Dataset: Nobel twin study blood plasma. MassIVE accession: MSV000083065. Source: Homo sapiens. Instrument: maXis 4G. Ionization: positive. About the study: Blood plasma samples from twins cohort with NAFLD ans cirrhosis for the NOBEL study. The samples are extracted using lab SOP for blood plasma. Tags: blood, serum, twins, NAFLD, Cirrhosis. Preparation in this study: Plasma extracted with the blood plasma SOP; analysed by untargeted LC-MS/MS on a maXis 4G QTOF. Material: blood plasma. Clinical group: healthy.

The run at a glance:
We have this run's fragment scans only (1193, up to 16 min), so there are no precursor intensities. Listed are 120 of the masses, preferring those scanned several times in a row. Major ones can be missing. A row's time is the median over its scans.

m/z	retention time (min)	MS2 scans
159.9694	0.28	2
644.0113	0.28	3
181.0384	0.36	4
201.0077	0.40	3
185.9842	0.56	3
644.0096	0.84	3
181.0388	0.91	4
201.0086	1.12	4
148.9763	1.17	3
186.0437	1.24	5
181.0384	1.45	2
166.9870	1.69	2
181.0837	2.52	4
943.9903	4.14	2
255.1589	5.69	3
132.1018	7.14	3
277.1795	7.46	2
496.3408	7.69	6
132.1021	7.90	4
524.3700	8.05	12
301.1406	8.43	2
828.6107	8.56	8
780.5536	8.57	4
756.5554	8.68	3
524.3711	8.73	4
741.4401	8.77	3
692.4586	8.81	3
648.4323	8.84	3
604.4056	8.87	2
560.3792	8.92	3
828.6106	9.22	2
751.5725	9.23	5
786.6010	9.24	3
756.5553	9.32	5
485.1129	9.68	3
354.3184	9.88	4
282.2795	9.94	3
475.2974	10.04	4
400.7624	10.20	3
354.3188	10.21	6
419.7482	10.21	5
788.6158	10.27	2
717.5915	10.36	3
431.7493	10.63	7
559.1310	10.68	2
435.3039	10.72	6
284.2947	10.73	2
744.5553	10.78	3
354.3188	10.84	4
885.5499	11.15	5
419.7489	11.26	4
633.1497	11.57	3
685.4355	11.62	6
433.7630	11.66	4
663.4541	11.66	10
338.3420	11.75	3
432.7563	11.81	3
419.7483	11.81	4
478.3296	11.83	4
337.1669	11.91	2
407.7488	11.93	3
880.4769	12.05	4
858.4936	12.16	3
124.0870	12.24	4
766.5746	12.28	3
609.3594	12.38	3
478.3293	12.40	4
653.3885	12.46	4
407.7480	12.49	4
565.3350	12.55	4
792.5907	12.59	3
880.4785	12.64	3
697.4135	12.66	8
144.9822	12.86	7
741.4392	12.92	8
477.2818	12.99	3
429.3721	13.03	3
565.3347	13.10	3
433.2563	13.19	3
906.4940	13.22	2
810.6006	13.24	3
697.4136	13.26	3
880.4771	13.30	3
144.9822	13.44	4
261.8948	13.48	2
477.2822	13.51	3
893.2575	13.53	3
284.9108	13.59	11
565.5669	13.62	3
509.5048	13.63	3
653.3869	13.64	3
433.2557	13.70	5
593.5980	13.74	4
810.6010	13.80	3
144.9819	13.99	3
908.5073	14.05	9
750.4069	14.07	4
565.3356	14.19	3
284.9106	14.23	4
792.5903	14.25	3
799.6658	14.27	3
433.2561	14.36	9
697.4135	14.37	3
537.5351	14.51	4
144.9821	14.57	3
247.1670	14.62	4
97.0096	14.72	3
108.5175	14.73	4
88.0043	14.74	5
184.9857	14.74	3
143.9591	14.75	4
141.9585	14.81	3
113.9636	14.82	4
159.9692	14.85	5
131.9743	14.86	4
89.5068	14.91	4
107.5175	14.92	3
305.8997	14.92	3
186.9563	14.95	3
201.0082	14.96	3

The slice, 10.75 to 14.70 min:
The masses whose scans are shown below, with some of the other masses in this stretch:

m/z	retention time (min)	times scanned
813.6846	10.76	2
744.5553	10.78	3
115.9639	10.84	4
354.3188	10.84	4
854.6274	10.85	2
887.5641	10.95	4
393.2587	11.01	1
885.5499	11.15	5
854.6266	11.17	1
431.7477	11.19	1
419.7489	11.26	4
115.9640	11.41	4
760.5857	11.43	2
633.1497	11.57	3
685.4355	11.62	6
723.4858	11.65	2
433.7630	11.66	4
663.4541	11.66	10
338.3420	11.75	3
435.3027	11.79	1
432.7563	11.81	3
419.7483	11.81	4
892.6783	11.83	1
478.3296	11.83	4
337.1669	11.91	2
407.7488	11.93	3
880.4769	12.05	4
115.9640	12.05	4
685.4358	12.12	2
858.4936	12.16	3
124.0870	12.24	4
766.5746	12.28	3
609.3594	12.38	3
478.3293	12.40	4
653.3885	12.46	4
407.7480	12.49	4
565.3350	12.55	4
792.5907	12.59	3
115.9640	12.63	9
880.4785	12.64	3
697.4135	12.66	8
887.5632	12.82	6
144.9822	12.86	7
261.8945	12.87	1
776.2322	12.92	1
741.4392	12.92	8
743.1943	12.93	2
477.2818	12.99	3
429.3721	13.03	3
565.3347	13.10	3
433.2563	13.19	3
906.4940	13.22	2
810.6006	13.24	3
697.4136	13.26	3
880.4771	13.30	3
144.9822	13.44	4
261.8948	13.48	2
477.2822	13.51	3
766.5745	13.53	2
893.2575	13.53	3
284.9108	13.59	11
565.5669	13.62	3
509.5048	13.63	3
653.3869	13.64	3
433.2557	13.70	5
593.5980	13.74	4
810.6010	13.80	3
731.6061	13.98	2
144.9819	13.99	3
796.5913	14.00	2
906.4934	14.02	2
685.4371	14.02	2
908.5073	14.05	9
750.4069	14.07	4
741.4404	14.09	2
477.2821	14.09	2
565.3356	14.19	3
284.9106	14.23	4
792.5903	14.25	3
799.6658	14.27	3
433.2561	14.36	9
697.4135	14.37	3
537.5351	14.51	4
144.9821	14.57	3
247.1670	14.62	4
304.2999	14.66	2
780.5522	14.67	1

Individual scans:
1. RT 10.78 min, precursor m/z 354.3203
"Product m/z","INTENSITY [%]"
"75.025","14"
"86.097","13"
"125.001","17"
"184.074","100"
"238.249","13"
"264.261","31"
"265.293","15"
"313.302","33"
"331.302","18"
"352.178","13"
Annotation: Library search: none. Formula: undetermined.

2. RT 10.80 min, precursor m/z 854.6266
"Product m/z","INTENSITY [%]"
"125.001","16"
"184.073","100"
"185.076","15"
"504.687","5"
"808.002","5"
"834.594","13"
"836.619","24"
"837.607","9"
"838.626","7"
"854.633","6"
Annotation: Likely the lipid PC 40:4;O (C48H88NO9P, [M+H]+).
Fragment ions: 854.633 C48H89NO9P+ precursor | 836.619 C48H87NO8P+

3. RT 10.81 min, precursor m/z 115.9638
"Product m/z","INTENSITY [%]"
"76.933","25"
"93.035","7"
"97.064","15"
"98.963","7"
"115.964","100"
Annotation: Likely inorganic or metal-containing ion. A better scan would help confirm this.

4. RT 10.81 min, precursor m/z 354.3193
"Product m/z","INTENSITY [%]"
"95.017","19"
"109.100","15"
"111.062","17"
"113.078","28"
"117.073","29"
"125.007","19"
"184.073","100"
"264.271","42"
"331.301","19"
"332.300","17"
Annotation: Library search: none. Formula: undetermined.

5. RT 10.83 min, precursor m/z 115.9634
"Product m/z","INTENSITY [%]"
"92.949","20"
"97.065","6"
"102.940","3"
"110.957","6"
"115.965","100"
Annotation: Likely inorganic or metal-containing ion.

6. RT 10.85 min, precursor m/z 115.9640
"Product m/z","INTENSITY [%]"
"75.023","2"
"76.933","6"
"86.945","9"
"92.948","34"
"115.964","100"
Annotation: Likely inorganic or metal-containing ion.

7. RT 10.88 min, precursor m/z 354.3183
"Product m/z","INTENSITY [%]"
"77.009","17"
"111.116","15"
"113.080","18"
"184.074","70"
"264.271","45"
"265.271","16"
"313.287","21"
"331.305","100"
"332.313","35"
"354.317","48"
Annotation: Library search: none. Formula: undetermined.

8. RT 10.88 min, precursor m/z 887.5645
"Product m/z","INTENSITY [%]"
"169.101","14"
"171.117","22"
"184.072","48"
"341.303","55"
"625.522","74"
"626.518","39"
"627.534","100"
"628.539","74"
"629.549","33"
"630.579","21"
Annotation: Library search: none. Formula: undetermined.

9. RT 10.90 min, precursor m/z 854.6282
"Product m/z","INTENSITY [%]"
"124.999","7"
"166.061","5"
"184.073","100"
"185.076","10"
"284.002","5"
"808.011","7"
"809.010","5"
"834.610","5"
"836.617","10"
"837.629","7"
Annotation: Tentatively the lipid PC 40:4;O (C48H88NO9P, [M+H]+).
Fragment ions: 836.617 C48H87NO8P+

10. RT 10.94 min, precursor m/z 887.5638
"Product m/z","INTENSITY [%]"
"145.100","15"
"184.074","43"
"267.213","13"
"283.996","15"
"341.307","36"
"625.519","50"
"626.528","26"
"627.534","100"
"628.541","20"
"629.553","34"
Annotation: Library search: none. Formula: undetermined.

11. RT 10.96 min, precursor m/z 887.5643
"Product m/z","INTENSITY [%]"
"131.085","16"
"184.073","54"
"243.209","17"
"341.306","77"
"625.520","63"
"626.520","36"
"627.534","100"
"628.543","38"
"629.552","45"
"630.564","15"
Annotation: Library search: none. Formula: undetermined.

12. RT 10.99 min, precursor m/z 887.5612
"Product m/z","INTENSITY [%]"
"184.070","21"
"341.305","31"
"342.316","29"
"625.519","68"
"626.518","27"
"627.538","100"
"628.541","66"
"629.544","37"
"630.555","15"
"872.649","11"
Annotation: Tentatively the lipid PI 38:4 (C47H83O13P, [M+H]+).
Fragment ions: 630.555 C41H74O4+• | 628.541 C41H72O4+• | 627.538 C41H71O4+ | 341.305 C21H41O3+

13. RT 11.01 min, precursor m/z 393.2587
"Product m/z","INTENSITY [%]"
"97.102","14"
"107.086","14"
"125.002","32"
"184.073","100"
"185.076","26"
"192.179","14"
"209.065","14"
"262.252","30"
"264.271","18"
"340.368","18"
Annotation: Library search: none. Formula: undetermined.

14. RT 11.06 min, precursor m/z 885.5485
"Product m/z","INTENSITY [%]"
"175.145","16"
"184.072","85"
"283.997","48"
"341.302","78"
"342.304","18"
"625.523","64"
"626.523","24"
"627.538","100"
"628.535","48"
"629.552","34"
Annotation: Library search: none. Formula: undetermined.

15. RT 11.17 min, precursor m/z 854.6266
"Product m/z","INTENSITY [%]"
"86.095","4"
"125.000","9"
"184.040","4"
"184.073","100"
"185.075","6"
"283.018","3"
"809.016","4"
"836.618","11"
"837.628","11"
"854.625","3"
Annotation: Likely the lipid PC 40:4;O (C48H88NO9P, [M+H]+).
Fragment ions: 854.625 C48H89NO9P+ precursor | 837.628 C48H88NO8P+• | 836.618 C48H87NO8P+ | 184.040 C11H6NO2+ | 125.000 C2H6O4P+

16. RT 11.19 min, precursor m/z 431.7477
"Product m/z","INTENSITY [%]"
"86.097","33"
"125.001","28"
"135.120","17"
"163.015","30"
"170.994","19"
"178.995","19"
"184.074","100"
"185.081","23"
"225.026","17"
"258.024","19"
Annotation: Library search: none. Formula: undetermined.

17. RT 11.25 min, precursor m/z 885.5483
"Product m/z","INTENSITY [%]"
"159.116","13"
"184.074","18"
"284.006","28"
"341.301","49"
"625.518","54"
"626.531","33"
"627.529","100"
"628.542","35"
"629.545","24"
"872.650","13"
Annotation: Tentatively the lipid PI 38:5 (C47H81O13P, [M+H]+). A better scan would help confirm this.
Fragment ions: 628.542 C41H72O4+• | 159.116 C12H15+

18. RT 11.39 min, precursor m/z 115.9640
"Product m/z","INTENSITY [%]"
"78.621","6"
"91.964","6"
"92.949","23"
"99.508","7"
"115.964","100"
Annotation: Likely inorganic or metal-containing ion. A better scan would help confirm this.

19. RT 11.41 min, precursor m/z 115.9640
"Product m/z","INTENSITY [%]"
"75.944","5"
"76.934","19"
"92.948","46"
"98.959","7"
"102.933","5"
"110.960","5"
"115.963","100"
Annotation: Likely inorganic or metal-containing ion.

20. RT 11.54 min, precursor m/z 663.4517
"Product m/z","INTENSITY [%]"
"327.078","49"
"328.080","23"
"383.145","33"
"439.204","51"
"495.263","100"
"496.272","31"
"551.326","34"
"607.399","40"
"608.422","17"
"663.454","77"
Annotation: [M+H]+ of C42H63O4P; a weak lead is Tris(2,4-di-tert-butylphenyl)phosphate, CC(C)(C)c1ccc(OP(=O)(Oc2ccc(C(C)(C)C)cc2C(C)(C)C)Oc2ccc(C(C)(C)C)cc2C(C)(C)C)c(C(C)(C)C)c1 or something close to it.
Possible structures for C42H63O4P [M+H]+ (probability): Tris(2,4-di-tert-butylphenyl)phosphate, CC(C)(C)c1ccc(OP(=O)(Oc2ccc(C(C)(C)C)cc2C(C)(C)C)Oc2ccc(C(C)(C)C)cc2C(C)(C)C)c(C(C)(C)C)c1: 21% | something else: 79%
Fragment ions: 663.454 C42H64O4P+ precursor | 551.326 C34H48O4P+ | 496.272 C30H41O4P+• | 495.263 C30H40O4P+ | 439.204 C26H32O4P+ | 327.078 C18H16O4P+

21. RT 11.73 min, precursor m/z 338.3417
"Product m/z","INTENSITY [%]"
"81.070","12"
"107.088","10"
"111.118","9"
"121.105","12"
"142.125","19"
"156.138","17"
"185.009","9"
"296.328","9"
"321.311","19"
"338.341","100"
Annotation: Composition C22H44NO+; not identified further.

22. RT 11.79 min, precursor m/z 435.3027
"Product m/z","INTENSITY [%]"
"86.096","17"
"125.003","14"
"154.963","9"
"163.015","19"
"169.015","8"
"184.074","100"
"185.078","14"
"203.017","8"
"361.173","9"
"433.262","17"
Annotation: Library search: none. Formula: undetermined.

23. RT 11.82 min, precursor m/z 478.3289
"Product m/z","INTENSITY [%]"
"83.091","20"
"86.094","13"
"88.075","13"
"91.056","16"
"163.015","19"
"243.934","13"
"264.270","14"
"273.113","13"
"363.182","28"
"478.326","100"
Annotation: Tentative composition C24H49NO6P+.

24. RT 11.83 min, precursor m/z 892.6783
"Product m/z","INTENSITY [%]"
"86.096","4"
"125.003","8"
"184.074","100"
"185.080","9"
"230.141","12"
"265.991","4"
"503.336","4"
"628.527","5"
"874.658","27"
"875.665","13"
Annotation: Lipid: PC 44:5 (C52H94NO8P, [M+H]+).
Fragment ions: 86.096 C5H12N+

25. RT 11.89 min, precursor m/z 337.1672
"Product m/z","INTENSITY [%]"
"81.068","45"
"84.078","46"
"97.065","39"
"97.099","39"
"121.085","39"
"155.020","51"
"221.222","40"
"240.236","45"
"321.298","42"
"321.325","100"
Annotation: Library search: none. Formula: undetermined.

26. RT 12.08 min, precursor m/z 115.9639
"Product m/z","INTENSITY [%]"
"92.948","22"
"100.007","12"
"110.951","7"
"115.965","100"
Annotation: Likely inorganic or metal-containing ion. A better scan would help confirm this.

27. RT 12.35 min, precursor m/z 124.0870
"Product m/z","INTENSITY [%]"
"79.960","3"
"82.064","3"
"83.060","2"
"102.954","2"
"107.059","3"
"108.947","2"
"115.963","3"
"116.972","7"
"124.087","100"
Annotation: Tentative composition C6H10N3+.

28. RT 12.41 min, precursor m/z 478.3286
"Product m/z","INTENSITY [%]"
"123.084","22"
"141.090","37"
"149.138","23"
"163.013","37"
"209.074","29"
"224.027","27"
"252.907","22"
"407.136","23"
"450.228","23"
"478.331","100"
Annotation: Tentative composition C29H45NNaO3+. A better scan would help confirm this.

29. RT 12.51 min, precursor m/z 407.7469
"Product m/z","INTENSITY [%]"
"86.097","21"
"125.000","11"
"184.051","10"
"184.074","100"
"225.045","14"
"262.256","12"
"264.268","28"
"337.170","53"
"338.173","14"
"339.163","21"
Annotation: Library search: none. Formula: undetermined.

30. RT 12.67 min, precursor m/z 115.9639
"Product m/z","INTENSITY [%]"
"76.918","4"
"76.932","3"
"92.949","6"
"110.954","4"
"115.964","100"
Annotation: Likely inorganic or metal-containing ion.

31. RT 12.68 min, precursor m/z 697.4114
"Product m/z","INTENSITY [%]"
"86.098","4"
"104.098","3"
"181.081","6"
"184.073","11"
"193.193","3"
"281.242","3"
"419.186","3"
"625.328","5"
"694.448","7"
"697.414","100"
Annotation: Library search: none. Formula: undetermined.

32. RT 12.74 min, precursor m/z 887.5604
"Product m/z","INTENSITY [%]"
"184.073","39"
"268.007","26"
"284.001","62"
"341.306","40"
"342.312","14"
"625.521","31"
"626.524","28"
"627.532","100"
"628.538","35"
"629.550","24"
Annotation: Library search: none. Formula: undetermined.

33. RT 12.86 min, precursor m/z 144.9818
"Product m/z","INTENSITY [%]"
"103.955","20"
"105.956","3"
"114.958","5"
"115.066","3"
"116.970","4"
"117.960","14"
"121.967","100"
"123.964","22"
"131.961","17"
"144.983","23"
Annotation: Likely inorganic or metal-containing ion.

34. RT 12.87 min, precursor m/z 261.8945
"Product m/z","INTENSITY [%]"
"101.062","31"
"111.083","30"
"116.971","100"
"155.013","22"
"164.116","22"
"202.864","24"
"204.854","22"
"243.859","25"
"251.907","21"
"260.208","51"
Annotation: Tentative composition C4H2BrNNaO6+. A better scan would help confirm this. Much of the strong signal is not assigned to this ion.

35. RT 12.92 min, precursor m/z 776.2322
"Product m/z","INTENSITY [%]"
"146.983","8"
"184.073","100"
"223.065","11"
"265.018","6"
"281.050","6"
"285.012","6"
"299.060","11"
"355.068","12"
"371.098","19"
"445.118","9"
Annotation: Likely siloxane background ion. A better scan would help confirm this.

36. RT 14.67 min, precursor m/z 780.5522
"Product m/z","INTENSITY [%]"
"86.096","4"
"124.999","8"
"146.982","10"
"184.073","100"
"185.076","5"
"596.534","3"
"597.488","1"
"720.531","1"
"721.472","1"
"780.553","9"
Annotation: Composition C42H80NNaO8P+; not identified further. This ion alone may not settle the call.
Fragment ions: 780.553 C42H80NNaO8P+ precursor | 146.982 C2H5NaO4P+

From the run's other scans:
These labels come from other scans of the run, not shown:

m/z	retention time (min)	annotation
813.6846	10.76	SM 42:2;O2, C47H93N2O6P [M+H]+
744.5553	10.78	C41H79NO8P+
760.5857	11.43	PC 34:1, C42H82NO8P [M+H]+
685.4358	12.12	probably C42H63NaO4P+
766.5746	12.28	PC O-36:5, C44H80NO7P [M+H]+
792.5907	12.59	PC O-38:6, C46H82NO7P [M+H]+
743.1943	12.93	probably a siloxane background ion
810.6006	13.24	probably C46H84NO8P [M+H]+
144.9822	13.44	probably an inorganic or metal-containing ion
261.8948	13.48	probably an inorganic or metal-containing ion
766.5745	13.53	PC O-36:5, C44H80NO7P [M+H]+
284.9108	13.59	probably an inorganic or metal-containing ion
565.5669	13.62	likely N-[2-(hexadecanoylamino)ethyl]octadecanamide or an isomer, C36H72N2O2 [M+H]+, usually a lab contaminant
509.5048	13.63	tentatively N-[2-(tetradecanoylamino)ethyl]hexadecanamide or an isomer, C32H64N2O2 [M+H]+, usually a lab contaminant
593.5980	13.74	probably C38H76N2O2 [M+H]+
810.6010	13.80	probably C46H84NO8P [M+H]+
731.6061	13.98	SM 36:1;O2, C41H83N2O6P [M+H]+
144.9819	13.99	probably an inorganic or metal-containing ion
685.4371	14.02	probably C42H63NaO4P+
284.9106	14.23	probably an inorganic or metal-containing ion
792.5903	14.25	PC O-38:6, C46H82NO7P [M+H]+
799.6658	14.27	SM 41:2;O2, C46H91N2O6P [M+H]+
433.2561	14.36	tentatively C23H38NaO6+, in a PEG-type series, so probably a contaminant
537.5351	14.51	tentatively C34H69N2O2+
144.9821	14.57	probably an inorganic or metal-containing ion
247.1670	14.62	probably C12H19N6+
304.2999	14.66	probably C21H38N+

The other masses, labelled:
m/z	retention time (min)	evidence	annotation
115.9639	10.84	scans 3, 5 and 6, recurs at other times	probably an inorganic or metal-containing ion (perhaps background, or a peak's tail)
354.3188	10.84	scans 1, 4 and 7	no label
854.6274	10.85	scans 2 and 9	likely PC 40:4;O, C48H88NO9P [M+H]+
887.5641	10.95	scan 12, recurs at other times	tentatively PI 38:4, C47H83O13P [M+H]+ (perhaps background, or a peak's tail)
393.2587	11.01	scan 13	no label
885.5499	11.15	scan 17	tentatively PI 38:5, C47H81O13P [M+H]+
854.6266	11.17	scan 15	likely PC 40:4;O, C48H88NO9P [M+H]+
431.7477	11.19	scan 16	no label
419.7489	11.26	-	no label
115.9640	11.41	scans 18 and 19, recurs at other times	probably an inorganic or metal-containing ion (perhaps background, or a peak's tail)
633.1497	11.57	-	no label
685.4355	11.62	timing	probably [M+Na]+ of the molecule that gives 663.4541 (tentatively Tris(2,4-di-tert-butylphenyl)phosphate or an isomer), usually a lab contaminant
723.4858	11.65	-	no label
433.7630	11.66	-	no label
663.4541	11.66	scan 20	tentatively Tris(2,4-di-tert-butylphenyl)phosphate or an isomer, C42H63O4P [M+H]+, usually a lab contaminant
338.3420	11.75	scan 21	probably C22H44NO+
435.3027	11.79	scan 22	no label
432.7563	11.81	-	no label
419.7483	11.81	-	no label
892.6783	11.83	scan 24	PC 44:5, C52H94NO8P [M+H]+
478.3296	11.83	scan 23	tentatively C24H49NO6P+
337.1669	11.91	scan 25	no label
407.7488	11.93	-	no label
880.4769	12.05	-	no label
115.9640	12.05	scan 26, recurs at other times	probably an inorganic or metal-containing ion (perhaps background, or a peak's tail)
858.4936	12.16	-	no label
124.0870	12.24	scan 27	tentatively C6H10N3+
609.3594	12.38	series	likely a PEG-type polymer or detergent, in a series with steps of C2H4O
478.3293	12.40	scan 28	tentatively C29H45NNaO3+
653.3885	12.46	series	likely a PEG-type polymer or detergent, in a series with steps of C2H4O
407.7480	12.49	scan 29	no label
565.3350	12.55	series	likely a PEG-type polymer or detergent, in a series with steps of C2H4O
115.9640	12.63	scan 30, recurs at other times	probably an inorganic or metal-containing ion (perhaps background, or a peak's tail)
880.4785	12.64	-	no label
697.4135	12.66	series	likely a PEG-type polymer or detergent, in a series with steps of C2H4O
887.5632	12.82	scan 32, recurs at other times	no label (perhaps background, or a peak's tail)
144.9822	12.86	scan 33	probably an inorganic or metal-containing ion
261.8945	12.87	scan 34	tentatively C4H2BrNNaO6+ (the spectrum may be mixed)
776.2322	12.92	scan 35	probably a siloxane background ion
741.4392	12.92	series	likely a PEG-type polymer or detergent, in a series with steps of C2H4O
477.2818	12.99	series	likely a PEG-type polymer or detergent, in a series with steps of C2H4O
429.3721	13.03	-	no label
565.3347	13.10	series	likely a PEG-type polymer or detergent, in a series with steps of C2H4O
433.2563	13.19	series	likely a PEG-type polymer or detergent, in a series with steps of C2H4O
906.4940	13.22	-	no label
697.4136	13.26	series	likely a PEG-type polymer or detergent, in a series with steps of C2H4O
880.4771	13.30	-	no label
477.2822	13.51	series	likely a PEG-type polymer or detergent, in a series with steps of C2H4O
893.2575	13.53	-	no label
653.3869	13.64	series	likely a PEG-type polymer or detergent, in a series with steps of C2H4O
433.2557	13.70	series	likely a PEG-type polymer or detergent, in a series with steps of C2H4O
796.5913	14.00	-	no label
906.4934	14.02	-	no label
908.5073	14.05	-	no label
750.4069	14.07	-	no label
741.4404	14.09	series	likely a PEG-type polymer or detergent, in a series with steps of C2H4O
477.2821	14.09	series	likely a PEG-type polymer or detergent, in a series with steps of C2H4O
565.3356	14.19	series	likely a PEG-type polymer or detergent, in a series with steps of C2H4O
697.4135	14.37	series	likely a PEG-type polymer or detergent, in a series with steps of C2H4O
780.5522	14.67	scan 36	probably C42H80NNaO8P+

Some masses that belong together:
- At 11.66 min, 2 masses probably come from one molecule, tentatively Tris(2,4-di-tert-butylphenyl)phosphate or an isomer (C42H63O4P), usually a lab contaminant: 663.4541 [M+H]+ and 685.4355 [M+Na]+.